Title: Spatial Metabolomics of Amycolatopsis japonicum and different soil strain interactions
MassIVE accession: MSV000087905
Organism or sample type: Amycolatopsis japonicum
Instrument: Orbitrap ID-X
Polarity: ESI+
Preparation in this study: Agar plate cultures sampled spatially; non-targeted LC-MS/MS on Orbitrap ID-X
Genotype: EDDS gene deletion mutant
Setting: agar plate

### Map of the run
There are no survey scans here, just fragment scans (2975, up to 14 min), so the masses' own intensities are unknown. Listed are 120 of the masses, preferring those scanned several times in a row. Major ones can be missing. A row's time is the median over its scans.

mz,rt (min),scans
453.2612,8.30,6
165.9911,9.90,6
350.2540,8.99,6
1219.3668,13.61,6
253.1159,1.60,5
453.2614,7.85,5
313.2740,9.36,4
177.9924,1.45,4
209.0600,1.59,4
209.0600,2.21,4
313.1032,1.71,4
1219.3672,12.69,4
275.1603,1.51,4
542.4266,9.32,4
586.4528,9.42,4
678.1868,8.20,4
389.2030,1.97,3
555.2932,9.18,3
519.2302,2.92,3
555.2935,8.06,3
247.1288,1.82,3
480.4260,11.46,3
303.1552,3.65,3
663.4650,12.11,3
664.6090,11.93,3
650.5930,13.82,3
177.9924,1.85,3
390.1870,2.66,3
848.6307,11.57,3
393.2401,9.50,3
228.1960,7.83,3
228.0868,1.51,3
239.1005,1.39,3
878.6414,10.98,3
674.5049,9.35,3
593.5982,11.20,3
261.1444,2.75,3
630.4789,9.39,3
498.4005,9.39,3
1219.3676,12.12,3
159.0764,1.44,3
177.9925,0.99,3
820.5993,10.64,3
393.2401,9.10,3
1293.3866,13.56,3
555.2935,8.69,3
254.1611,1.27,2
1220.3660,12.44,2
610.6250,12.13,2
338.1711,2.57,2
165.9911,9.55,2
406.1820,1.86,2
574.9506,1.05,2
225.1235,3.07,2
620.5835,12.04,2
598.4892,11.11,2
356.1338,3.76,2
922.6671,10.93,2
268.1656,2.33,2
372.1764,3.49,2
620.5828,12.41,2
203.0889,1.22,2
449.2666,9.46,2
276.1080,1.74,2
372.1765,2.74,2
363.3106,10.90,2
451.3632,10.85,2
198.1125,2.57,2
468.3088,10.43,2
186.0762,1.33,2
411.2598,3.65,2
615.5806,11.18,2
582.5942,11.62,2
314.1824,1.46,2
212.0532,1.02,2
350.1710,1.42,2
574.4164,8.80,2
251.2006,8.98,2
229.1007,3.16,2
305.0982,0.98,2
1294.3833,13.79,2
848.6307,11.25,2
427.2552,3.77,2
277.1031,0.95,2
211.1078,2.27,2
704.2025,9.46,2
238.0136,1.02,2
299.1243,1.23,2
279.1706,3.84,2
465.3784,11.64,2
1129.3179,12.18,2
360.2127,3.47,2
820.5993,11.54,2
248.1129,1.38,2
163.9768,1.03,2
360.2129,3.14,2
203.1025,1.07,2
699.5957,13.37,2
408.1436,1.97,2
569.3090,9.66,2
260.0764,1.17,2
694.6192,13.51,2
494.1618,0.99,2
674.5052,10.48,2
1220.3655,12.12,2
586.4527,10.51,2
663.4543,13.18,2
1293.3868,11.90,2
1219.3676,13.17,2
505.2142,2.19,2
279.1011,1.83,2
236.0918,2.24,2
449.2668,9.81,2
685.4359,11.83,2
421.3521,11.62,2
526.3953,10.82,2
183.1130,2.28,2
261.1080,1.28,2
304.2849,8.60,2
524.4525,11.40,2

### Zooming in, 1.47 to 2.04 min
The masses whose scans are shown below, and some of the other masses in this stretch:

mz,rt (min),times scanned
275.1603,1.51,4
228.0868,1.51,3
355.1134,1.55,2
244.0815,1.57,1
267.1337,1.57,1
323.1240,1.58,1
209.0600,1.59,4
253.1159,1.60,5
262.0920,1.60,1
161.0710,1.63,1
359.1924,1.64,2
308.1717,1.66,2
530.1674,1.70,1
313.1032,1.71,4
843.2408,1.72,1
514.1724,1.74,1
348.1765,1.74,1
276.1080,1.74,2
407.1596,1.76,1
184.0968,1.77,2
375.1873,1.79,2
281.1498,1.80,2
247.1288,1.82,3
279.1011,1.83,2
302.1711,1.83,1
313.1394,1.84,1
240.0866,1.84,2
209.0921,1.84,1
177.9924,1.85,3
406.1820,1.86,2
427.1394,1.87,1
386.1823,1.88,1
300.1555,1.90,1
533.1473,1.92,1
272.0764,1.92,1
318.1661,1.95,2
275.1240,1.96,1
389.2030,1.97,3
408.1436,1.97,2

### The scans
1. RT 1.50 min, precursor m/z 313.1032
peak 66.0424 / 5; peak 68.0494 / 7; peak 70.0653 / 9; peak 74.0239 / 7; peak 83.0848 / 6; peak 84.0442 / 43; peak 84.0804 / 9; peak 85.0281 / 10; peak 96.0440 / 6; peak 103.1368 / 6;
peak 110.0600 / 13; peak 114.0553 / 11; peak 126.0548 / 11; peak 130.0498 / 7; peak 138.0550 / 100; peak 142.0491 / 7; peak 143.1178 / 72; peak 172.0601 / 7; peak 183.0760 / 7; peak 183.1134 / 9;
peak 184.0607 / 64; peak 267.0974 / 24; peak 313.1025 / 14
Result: Composition C13H17N2O7+; not identified further. Estimated probability 0.99.
Assigned peaks: m/z 313.1025 C13H17N2O7+ (precursor) | m/z 267.0974 C12H15N2O5+ (CH2O2 lost) | m/z 184.0607 C8H10NO4+ | m/z 183.1134 C9H15N2O2+ | m/z 183.0760 C8H11N2O3+ | m/z 172.0601 C7H10NO4+ | m/z 142.0491 C6H8NO3+ | m/z 138.0550 C7H8NO2+ | m/z 130.0498 C5H8NO3+ | m/z 126.0548 C6H8NO2+ | m/z 114.0553 C5H8NO2+ | m/z 110.0600 C6H8NO+ | m/z 96.0440 C5H6NO+ | m/z 85.0281 C4H5O2+ | m/z 84.0804 C5H10N+ | m/z 84.0442 C4H6NO+ | m/z 83.0848 C6H11+ | m/z 74.0239 C2H4NO2+ | m/z 70.0653 C4H8N+ | m/z 68.0494 C4H6N+

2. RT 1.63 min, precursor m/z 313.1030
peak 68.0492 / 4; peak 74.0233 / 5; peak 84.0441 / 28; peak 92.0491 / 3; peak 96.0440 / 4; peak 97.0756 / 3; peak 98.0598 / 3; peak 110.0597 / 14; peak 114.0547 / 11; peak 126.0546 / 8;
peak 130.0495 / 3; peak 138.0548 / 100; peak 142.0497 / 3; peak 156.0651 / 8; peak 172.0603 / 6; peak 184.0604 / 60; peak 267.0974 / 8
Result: Composition C13H17N2O7+; not identified further. Estimated probability 0.99.
Assigned peaks: m/z 267.0974 C12H15N2O5+ (CH2O2 lost) | m/z 184.0604 C8H10NO4+ | m/z 172.0603 C7H10NO4+ | m/z 156.0651 C7H10NO3+ | m/z 138.0548 C7H8NO2+ | m/z 126.0546 C6H8NO2+ | m/z 114.0547 C5H8NO2+ | m/z 110.0597 C6H8NO+ | m/z 96.0440 C5H6NO+ | m/z 84.0441 C4H6NO+ | m/z 74.0233 C2H4NO2+ | m/z 68.0492 C4H6N+

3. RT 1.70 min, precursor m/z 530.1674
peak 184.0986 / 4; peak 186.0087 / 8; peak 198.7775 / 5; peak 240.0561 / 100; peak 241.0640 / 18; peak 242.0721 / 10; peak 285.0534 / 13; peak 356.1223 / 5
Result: Ion formula probably C30H29ClN3O2S+. Estimated probability 0.63.
Assigned peaks: m/z 186.0087 C3H9ClN3O2S+
Candidates for C30H28ClN3O2S [M+H]+, with the chance of each: Cc1cc2oc(=O)cc(CSc3nnc(Cc4cccc5ccccc45)n3C3CCCCC3)c2cc1Cl (46%) | none of these (54%)

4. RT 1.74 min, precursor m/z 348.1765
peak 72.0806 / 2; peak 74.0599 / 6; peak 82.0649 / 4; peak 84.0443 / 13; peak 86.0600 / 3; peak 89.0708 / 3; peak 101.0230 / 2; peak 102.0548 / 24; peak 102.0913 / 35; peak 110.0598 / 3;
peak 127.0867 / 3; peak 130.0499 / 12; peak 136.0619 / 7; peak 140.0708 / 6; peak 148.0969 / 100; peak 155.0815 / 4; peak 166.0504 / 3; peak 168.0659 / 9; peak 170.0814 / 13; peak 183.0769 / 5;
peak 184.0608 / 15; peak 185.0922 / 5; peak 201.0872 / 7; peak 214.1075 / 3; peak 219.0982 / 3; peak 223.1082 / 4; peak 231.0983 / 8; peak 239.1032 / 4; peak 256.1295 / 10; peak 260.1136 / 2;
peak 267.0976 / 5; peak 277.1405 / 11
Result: C14H26N3O7+; most likely C14H25N3O7 as [M+H]+. No structure assigned. Estimated probability 0.95.
Assigned peaks: m/z 267.0976 C12H15N2O5+ | m/z 256.1295 C11H18N3O4+ (C3H8O3 lost) | m/z 239.1032 C11H15N2O4+ | m/z 223.1082 C11H15N2O3+ | m/z 201.0872 C8H13N2O4+ | m/z 185.0922 C8H13N2O3+ | m/z 184.0608 C8H10NO4+ | m/z 183.0769 C8H11N2O3+ | m/z 170.0814 C8H12NO3+ | m/z 168.0659 C8H10NO3+ | m/z 155.0815 C7H11N2O2+ | m/z 148.0969 C6H14NO3+ | m/z 140.0708 C7H10NO2+ | m/z 130.0499 C5H8NO3+ | m/z 102.0913 C5H12NO+ | m/z 102.0548 C4H8NO2+ | m/z 84.0443 C4H6NO+ | m/z 74.0599 C3H8NO+

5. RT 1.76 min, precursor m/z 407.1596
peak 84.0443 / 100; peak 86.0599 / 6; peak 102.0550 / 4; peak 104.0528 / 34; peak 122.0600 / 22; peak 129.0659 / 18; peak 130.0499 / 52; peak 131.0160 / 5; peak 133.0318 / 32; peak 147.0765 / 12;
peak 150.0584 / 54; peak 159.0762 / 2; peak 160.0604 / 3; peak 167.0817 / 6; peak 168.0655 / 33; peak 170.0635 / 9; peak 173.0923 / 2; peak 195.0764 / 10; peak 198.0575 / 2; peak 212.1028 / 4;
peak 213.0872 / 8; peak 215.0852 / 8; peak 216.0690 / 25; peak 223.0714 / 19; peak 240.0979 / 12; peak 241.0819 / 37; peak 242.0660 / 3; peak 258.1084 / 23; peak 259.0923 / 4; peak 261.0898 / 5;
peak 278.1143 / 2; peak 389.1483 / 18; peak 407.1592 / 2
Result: C15H27N4O7S+; most likely C15H26N4O7S as [M+H]+. No structure assigned. Estimated probability 1.00. Likely class: Carboxylic acids and derivatives.
Assigned peaks: m/z 407.1592 C15H27N4O7S+ (precursor) | m/z 389.1483 C15H25N4O6S+ (H2O lost) | m/z 261.0898 C10H17N2O4S+ | m/z 258.1084 C10H16N3O5+ | m/z 241.0819 C10H13N2O5+ | m/z 240.0979 C10H14N3O4+ | m/z 223.0714 C10H11N2O4+ | m/z 216.0690 C9H14NO3S+ | m/z 215.0852 C9H15N2O2S+ | m/z 213.0872 C9H13N2O4+ | m/z 212.1028 C9H14N3O3+ | m/z 195.0764 C9H11N2O3+ | m/z 170.0635 C8H12NOS+ | m/z 168.0655 C8H10NO3+ | m/z 167.0817 C8H11N2O2+ | m/z 150.0584 C5H12NO2S+ | m/z 147.0765 C5H11N2O3+ | m/z 133.0318 C5H9O2S+ | m/z 131.0160 C5H7O2S+ | m/z 130.0499 C5H8NO3+ | m/z 129.0659 C5H9N2O2+ | m/z 122.0600 C7H8NO+ | m/z 104.0528 C4H10NS+ | m/z 86.0599 C4H8NO+ | m/z 84.0443 C4H6NO+
Candidates for C15H26N4O7S [M+H]+, with the chance of each: CSCCC(NC(=O)CCC(N)C(=O)NC(CCC(N)=O)C(=O)O)C(=O)O (in silico) (12%) | none of these (88%)

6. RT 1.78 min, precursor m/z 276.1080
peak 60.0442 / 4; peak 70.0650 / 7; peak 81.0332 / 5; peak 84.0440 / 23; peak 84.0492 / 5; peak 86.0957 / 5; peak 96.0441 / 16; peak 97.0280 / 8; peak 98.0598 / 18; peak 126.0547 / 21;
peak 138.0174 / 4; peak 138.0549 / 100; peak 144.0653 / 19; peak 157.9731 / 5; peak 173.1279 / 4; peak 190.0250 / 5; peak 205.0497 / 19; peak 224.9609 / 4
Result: Composition C11H18NO7+; not identified further. Estimated probability 1.00. Likely class: Organooxygen compounds.
Assigned peaks: m/z 205.0497 C11H9O4+ | m/z 144.0653 C6H10NO3+ | m/z 138.0549 C7H8NO2+ | m/z 138.0174 C6H4NO3+ | m/z 126.0547 C6H8NO2+ | m/z 98.0598 C5H8NO+ | m/z 97.0280 C5H5O2+ | m/z 96.0441 C5H6NO+ | m/z 86.0957 C5H12N+ | m/z 84.0440 C4H6NO+ | m/z 81.0332 C5H5O+ | m/z 70.0650 C4H8N+ | m/z 60.0442 C2H6NO+

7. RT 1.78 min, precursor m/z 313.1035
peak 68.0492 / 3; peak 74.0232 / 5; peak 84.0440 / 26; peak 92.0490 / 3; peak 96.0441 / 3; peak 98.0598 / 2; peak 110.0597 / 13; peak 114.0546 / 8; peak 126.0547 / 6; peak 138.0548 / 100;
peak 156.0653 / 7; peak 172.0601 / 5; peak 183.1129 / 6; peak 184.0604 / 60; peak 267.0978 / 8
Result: Composition C13H17N2O7+; not identified further. Estimated probability 0.99. Likely class: Carboxylic acids and derivatives.
Assigned peaks: m/z 267.0978 C12H15N2O5+ (CH2O2 lost) | m/z 184.0604 C8H10NO4+ | m/z 183.1129 C9H15N2O2+ | m/z 172.0601 C7H10NO4+ | m/z 156.0653 C7H10NO3+ | m/z 138.0548 C7H8NO2+ | m/z 126.0547 C6H8NO2+ | m/z 114.0546 C5H8NO2+ | m/z 110.0597 C6H8NO+ | m/z 84.0440 C4H6NO+ | m/z 74.0232 C2H4NO2+

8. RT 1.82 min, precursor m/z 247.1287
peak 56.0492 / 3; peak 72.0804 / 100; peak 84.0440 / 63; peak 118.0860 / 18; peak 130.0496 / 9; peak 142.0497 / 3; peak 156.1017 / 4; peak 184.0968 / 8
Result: Composition C10H19N2O5+; not identified further. Estimated probability 1.00.
Assigned peaks: m/z 184.0968 C9H14NO3+ (CH5NO2 lost) | m/z 130.0496 C5H8NO3+ | m/z 118.0860 C5H12NO2+ | m/z 84.0440 C4H6NO+ | m/z 72.0804 C4H10N+

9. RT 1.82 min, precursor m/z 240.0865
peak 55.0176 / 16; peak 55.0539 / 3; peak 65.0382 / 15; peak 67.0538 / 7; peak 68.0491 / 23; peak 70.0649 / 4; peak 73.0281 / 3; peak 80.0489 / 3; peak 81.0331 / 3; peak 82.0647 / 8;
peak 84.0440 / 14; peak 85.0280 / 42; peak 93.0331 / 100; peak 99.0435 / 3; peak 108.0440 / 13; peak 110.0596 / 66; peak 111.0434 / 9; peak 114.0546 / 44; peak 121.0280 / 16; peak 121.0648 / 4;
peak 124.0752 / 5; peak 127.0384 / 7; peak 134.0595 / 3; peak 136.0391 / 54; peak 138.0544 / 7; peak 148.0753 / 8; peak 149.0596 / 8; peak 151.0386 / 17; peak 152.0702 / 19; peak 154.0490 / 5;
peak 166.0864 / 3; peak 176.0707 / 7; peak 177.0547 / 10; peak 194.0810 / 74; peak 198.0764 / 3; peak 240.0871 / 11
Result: C11H14NO5+; most likely C11H13NO5 as [M+H]+. No structure assigned. Estimated probability 0.91.
Assigned peaks: m/z 240.0871 C11H14NO5+ (precursor) | m/z 194.0810 C10H12NO3+ (CH2O2 lost) | m/z 177.0547 C10H9O3+ (CH5NO2 lost) | m/z 176.0707 C10H10NO2+ (CH2O2 + H2O lost) | m/z 154.0490 C7H8NO3+ (C4H6O2 lost) | m/z 152.0702 C8H10NO2+ (C3H4O3 lost) | m/z 151.0386 C8H7O3+ (C3H7NO2 lost) | m/z 149.0596 C9H9O2+ (C2H5NO3 lost) | m/z 148.0753 C9H10NO+ (C2H4O4 lost) | m/z 138.0544 C7H8NO2+ | m/z 136.0391 C7H6NO2+ | m/z 127.0384 C6H7O3+ | m/z 124.0752 C7H10NO+ | m/z 121.0280 C7H5O2+ | m/z 114.0546 C5H8NO2+ | m/z 111.0434 C6H7O2+ | m/z 110.0596 C6H8NO+ | m/z 108.0440 C6H6NO+ | m/z 93.0331 C6H5O+ | m/z 85.0280 C4H5O2+ | m/z 84.0440 C4H6NO+ | m/z 82.0647 C5H8N+ | m/z 70.0649 C4H8N+ | m/z 68.0491 C4H6N+ | m/z 67.0538 C5H7+ | m/z 65.0382 C5H5+ | m/z 55.0176 C3H3O+
Candidates for C11H13NO5 [M+H]+, with the chance of each: Cc1cc(O)c(C2CCC(C(=O)O)N2)c(=O)o1 (in silico) (15%) | CC(=NC(C)C(=O)O)c1c(O)oc(C)cc1=O (in silico) (3%) | none of these (82%)

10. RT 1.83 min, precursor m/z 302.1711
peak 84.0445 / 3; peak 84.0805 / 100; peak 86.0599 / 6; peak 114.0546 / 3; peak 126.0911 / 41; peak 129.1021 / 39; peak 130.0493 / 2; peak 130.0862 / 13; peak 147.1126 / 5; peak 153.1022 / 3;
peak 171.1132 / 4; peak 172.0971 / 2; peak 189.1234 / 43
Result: C13H24N3O5+; most likely C13H23N3O5 as [M+H]+. No structure assigned. Estimated probability 0.99.
Assigned peaks: m/z 189.1234 C8H17N2O3+ | m/z 171.1132 C8H15N2O2+ | m/z 147.1126 C6H15N2O2+ | m/z 130.0862 C6H12NO2+ | m/z 129.1021 C6H13N2O+ | m/z 126.0911 C7H12NO+ | m/z 86.0599 C4H8NO+ | m/z 84.0805 C5H10N+
Candidates for C13H23N3O5 [M+H]+, with the chance of each: CC(=O)NCCCCC(NC(=O)C(C)NC(C)=O)C(=O)O (in silico) (12%) | none of these (88%)

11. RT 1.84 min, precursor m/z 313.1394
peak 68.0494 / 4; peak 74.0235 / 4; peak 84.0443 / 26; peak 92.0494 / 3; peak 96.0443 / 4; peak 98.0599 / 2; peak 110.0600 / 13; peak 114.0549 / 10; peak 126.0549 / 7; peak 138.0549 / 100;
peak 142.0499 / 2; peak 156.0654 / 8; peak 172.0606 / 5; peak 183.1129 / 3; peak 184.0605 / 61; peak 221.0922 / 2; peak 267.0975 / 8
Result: Composition C14H21N2O6+; not identified further. Estimated probability 0.98.
Assigned peaks: m/z 267.0975 C12H15N2O5+ (C2H6O lost) | m/z 184.0605 C8H10NO4+ | m/z 172.0606 C7H10NO4+ | m/z 156.0654 C7H10NO3+ | m/z 138.0549 C7H8NO2+ | m/z 126.0549 C6H8NO2+ | m/z 114.0549 C5H8NO2+ | m/z 110.0600 C6H8NO+ | m/z 84.0443 C4H6NO+ | m/z 74.0235 C2H4NO2+

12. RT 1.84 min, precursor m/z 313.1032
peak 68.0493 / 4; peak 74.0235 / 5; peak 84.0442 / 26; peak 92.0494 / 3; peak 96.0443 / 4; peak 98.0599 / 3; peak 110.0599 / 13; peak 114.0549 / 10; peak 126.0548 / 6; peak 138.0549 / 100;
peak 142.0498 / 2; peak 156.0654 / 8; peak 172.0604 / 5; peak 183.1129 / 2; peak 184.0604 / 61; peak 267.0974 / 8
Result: Composition C13H17N2O7+; not identified further. Estimated probability 0.99.
Assigned peaks: m/z 267.0974 C12H15N2O5+ (CH2O2 lost) | m/z 184.0604 C8H10NO4+ | m/z 172.0604 C7H10NO4+ | m/z 156.0654 C7H10NO3+ | m/z 138.0549 C7H8NO2+ | m/z 126.0548 C6H8NO2+ | m/z 114.0549 C5H8NO2+ | m/z 110.0599 C6H8NO+ | m/z 96.0443 C5H6NO+ | m/z 84.0442 C4H6NO+ | m/z 74.0235 C2H4NO2+ | m/z 68.0493 C4H6N+

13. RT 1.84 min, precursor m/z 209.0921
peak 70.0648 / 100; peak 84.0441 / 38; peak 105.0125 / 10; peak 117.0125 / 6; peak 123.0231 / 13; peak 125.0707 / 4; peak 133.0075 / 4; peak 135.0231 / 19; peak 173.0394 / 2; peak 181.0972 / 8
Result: Composition C10H13N2O3+; not identified further. Estimated probability 1.00. Likely class: Carboxylic acids and derivatives. May be an in-source fragment.
Assigned peaks: m/z 181.0972 C9H13N2O2+ (CO lost) | m/z 125.0707 C6H9N2O+ (C4H4O2 lost) | m/z 84.0441 C4H6NO+ | m/z 70.0648 C4H8N+

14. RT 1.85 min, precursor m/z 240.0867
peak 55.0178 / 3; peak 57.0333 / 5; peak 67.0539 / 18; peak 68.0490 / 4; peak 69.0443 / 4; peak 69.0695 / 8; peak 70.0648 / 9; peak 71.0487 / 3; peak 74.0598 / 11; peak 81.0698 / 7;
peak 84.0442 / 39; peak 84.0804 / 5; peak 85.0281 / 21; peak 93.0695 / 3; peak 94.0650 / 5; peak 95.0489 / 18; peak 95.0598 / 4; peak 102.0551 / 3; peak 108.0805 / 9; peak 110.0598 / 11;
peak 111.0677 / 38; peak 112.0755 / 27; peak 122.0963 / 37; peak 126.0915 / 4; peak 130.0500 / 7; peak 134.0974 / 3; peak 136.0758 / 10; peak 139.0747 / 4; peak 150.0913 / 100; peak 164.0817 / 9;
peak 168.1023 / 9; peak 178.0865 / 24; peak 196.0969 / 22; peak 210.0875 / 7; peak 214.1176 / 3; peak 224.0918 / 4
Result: Composition C11H14NO5+; not identified further. Estimated probability 0.99.
Assigned peaks: m/z 196.0969 C10H14NO3+ (CO2 lost) | m/z 178.0865 C10H12NO2+ (CH2O3 lost) | m/z 168.1023 C9H14NO2+ (C2O3 lost) | m/z 150.0913 C9H12NO+ (C2H2O4 lost) | m/z 136.0758 C8H10NO+ | m/z 130.0500 C5H8NO3+ | m/z 126.0915 C7H12NO+ | m/z 122.0963 C8H12N+ | m/z 112.0755 C6H10NO+ | m/z 110.0598 C6H8NO+ | m/z 108.0805 C7H10N+ | m/z 95.0489 C6H7O+ | m/z 94.0650 C6H8N+ | m/z 85.0281 C4H5O2+ | m/z 84.0804 C5H10N+ | m/z 84.0442 C4H6NO+ | m/z 81.0698 C6H9+ | m/z 74.0598 C3H8NO+ | m/z 70.0648 C4H8N+ | m/z 69.0695 C5H9+ | m/z 67.0539 C5H7+ | m/z 57.0333 C3H5O+

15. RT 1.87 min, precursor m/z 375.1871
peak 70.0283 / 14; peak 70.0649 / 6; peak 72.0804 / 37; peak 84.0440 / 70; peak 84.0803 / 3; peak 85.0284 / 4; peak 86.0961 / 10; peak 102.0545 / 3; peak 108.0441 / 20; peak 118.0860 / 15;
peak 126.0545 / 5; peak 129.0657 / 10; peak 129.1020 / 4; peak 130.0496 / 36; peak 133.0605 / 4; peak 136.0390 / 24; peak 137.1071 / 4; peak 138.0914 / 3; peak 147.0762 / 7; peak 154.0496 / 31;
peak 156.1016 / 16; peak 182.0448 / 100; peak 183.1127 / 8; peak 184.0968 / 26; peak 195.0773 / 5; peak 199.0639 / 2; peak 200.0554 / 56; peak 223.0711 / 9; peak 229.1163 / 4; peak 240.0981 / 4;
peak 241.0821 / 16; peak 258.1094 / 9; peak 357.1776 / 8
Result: C15H27N4O7+; most likely C15H26N4O7 as [M+H]+. No structure assigned. Estimated probability 0.93.
Assigned peaks: m/z 357.1776 C15H25N4O6+ (H2O lost) | m/z 241.0821 C10H13N2O5+ | m/z 200.0554 C8H10NO5+ | m/z 184.0968 C9H14NO3+ | m/z 183.1127 C9H15N2O2+ | m/z 182.0448 C8H8NO4+ | m/z 156.1016 C8H14NO2+ | m/z 154.0496 C7H8NO3+ | m/z 147.0762 C5H11N2O3+ | m/z 136.0390 C7H6NO2+ | m/z 133.0605 C4H9N2O3+ | m/z 130.0496 C5H8NO3+ | m/z 129.1020 C6H13N2O+ | m/z 129.0657 C5H9N2O2+ | m/z 126.0545 C6H8NO2+ | m/z 118.0860 C5H12NO2+ | m/z 108.0441 C6H6NO+ | m/z 86.0961 C5H12N+ | m/z 84.0440 C4H6NO+ | m/z 72.0804 C4H10N+ | m/z 70.0649 C4H8N+ | m/z 70.0283 C3H4NO+
Candidates for C15H26N4O7 [M+H]+, with the chance of each: CC(C)C(NC(=O)CCC(N)C(=O)NC(CCC(N)=O)C(=O)O)C(=O)O (in silico) (15%) | none of these (85%)

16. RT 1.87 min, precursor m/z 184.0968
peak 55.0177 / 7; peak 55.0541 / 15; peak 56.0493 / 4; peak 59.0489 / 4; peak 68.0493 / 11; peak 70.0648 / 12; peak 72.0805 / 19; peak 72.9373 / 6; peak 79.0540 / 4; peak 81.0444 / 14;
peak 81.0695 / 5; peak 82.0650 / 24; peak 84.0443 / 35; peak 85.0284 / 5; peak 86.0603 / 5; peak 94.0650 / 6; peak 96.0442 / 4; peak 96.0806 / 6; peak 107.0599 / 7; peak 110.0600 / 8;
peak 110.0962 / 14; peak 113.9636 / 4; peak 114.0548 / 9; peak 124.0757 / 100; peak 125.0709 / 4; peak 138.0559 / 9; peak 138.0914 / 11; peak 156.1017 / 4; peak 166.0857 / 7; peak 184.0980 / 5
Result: Composition C9H14NO3+; not identified further. Estimated probability 0.99.
Assigned peaks: m/z 184.0980 C9H14NO3+ (precursor) | m/z 166.0857 C9H12NO2+ (H2O lost) | m/z 156.1017 C8H14NO2+ (CO lost) | m/z 138.0914 C8H12NO+ (CH2O2 lost) | m/z 124.0757 C7H10NO+ (C2H4O2 lost) | m/z 114.0548 C5H8NO2+ (C4H6O lost) | m/z 110.0962 C7H12N+ (C2H2O3 lost) | m/z 110.0600 C6H8NO+ (C3H6O2 lost) | m/z 96.0806 C6H10N+ (C3H4O3 lost) | m/z 96.0442 C5H6NO+ (C4H8O2 lost) | m/z 94.0650 C6H8N+ (C3H6O3 lost) | m/z 86.0603 C4H8NO+ (C5H6O2 lost) | m/z 85.0284 C4H5O2+ (C5H9NO lost) | m/z 84.0443 C4H6NO+ | m/z 82.0650 C5H8N+ | m/z 81.0695 C6H9+ | m/z 79.0540 C6H7+ | m/z 72.0805 C4H10N+ | m/z 70.0648 C4H8N+ | m/z 68.0493 C4H6N+ | m/z 55.0541 C4H7+ | m/z 55.0177 C3H3O+

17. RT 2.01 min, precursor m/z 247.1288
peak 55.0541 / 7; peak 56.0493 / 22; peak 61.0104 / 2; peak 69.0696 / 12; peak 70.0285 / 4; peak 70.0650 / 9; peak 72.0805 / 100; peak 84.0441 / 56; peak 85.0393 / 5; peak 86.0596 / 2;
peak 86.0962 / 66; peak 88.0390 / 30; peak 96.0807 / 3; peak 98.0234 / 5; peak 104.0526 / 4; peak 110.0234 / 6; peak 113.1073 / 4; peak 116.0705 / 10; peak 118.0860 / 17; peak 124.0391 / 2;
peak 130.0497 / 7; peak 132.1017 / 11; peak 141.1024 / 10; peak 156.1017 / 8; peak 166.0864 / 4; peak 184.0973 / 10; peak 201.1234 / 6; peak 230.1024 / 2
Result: Composition C10H19N2O5+; not identified further. Estimated probability 1.00.
Assigned peaks: m/z 201.1234 C9H17N2O3+ (CH2O2 lost) | m/z 184.0973 C9H14NO3+ (CH5NO2 lost) | m/z 166.0864 C9H12NO2+ | m/z 156.1017 C8H14NO2+ (C2H5NO3 lost) | m/z 141.1024 C7H13N2O+ | m/z 132.1017 C6H14NO2+ | m/z 130.0497 C5H8NO3+ | m/z 118.0860 C5H12NO2+ | m/z 116.0705 C5H10NO2+ | m/z 110.0234 C5H4NO2+ | m/z 98.0234 C4H4NO2+ | m/z 88.0390 C3H6NO2+ | m/z 86.0962 C5H12N+ | m/z 85.0393 C3H5N2O+ | m/z 84.0441 C4H6NO+ | m/z 72.0805 C4H10N+ | m/z 70.0650 C4H8N+ | m/z 70.0285 C3H4NO+ | m/z 69.0696 C5H9+ | m/z 56.0493 C3H6N+ | m/z 55.0541 C4H7+

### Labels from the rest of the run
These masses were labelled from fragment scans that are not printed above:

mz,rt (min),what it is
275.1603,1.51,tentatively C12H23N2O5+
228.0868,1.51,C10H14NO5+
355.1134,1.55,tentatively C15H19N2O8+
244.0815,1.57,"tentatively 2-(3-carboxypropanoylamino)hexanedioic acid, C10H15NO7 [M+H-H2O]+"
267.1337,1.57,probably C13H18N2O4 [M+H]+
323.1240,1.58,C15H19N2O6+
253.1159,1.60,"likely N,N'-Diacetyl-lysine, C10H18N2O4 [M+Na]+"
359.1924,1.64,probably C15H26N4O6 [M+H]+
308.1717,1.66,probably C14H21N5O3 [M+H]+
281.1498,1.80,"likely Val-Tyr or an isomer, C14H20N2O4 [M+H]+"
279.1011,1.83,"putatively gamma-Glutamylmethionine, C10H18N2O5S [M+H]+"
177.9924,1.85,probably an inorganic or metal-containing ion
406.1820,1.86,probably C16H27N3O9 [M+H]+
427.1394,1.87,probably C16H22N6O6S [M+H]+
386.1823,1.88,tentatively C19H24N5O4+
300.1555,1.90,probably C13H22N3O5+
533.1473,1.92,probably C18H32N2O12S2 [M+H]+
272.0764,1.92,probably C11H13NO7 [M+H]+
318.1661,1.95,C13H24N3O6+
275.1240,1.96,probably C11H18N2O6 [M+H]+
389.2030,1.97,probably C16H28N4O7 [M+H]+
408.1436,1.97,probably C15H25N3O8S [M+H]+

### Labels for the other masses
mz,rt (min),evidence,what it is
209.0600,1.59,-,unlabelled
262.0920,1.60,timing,probably [M+H]+ of the molecule that gives 244.0815 (tentatively 2-(3-carboxypropanoylamino)hexanedioic acid)
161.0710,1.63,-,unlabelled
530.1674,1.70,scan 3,tentatively C30H29ClN3O2S+
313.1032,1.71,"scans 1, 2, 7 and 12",C13H17N2O7+
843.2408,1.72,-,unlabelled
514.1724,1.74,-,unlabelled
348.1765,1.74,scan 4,probably C14H25N3O7 [M+H]+
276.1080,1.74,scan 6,C11H18NO7+
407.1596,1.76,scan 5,probably C15H26N4O7S [M+H]+
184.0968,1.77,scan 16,C9H14NO3+
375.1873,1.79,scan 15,probably C15H26N4O7 [M+H]+
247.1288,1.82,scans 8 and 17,C10H19N2O5+
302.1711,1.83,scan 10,probably C13H23N3O5 [M+H]+
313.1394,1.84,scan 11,C14H21N2O6+
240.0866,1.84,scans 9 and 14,probably C11H13NO5 [M+H]+
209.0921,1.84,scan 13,C10H13N2O3+

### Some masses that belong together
- At 1.57 min, 2 masses probably come from one molecule, tentatively 2-(3-carboxypropanoylamino)hexanedioic acid (C10H15NO7): 244.0815 [M+H-H2O]+ and 262.0920 [M+H]+.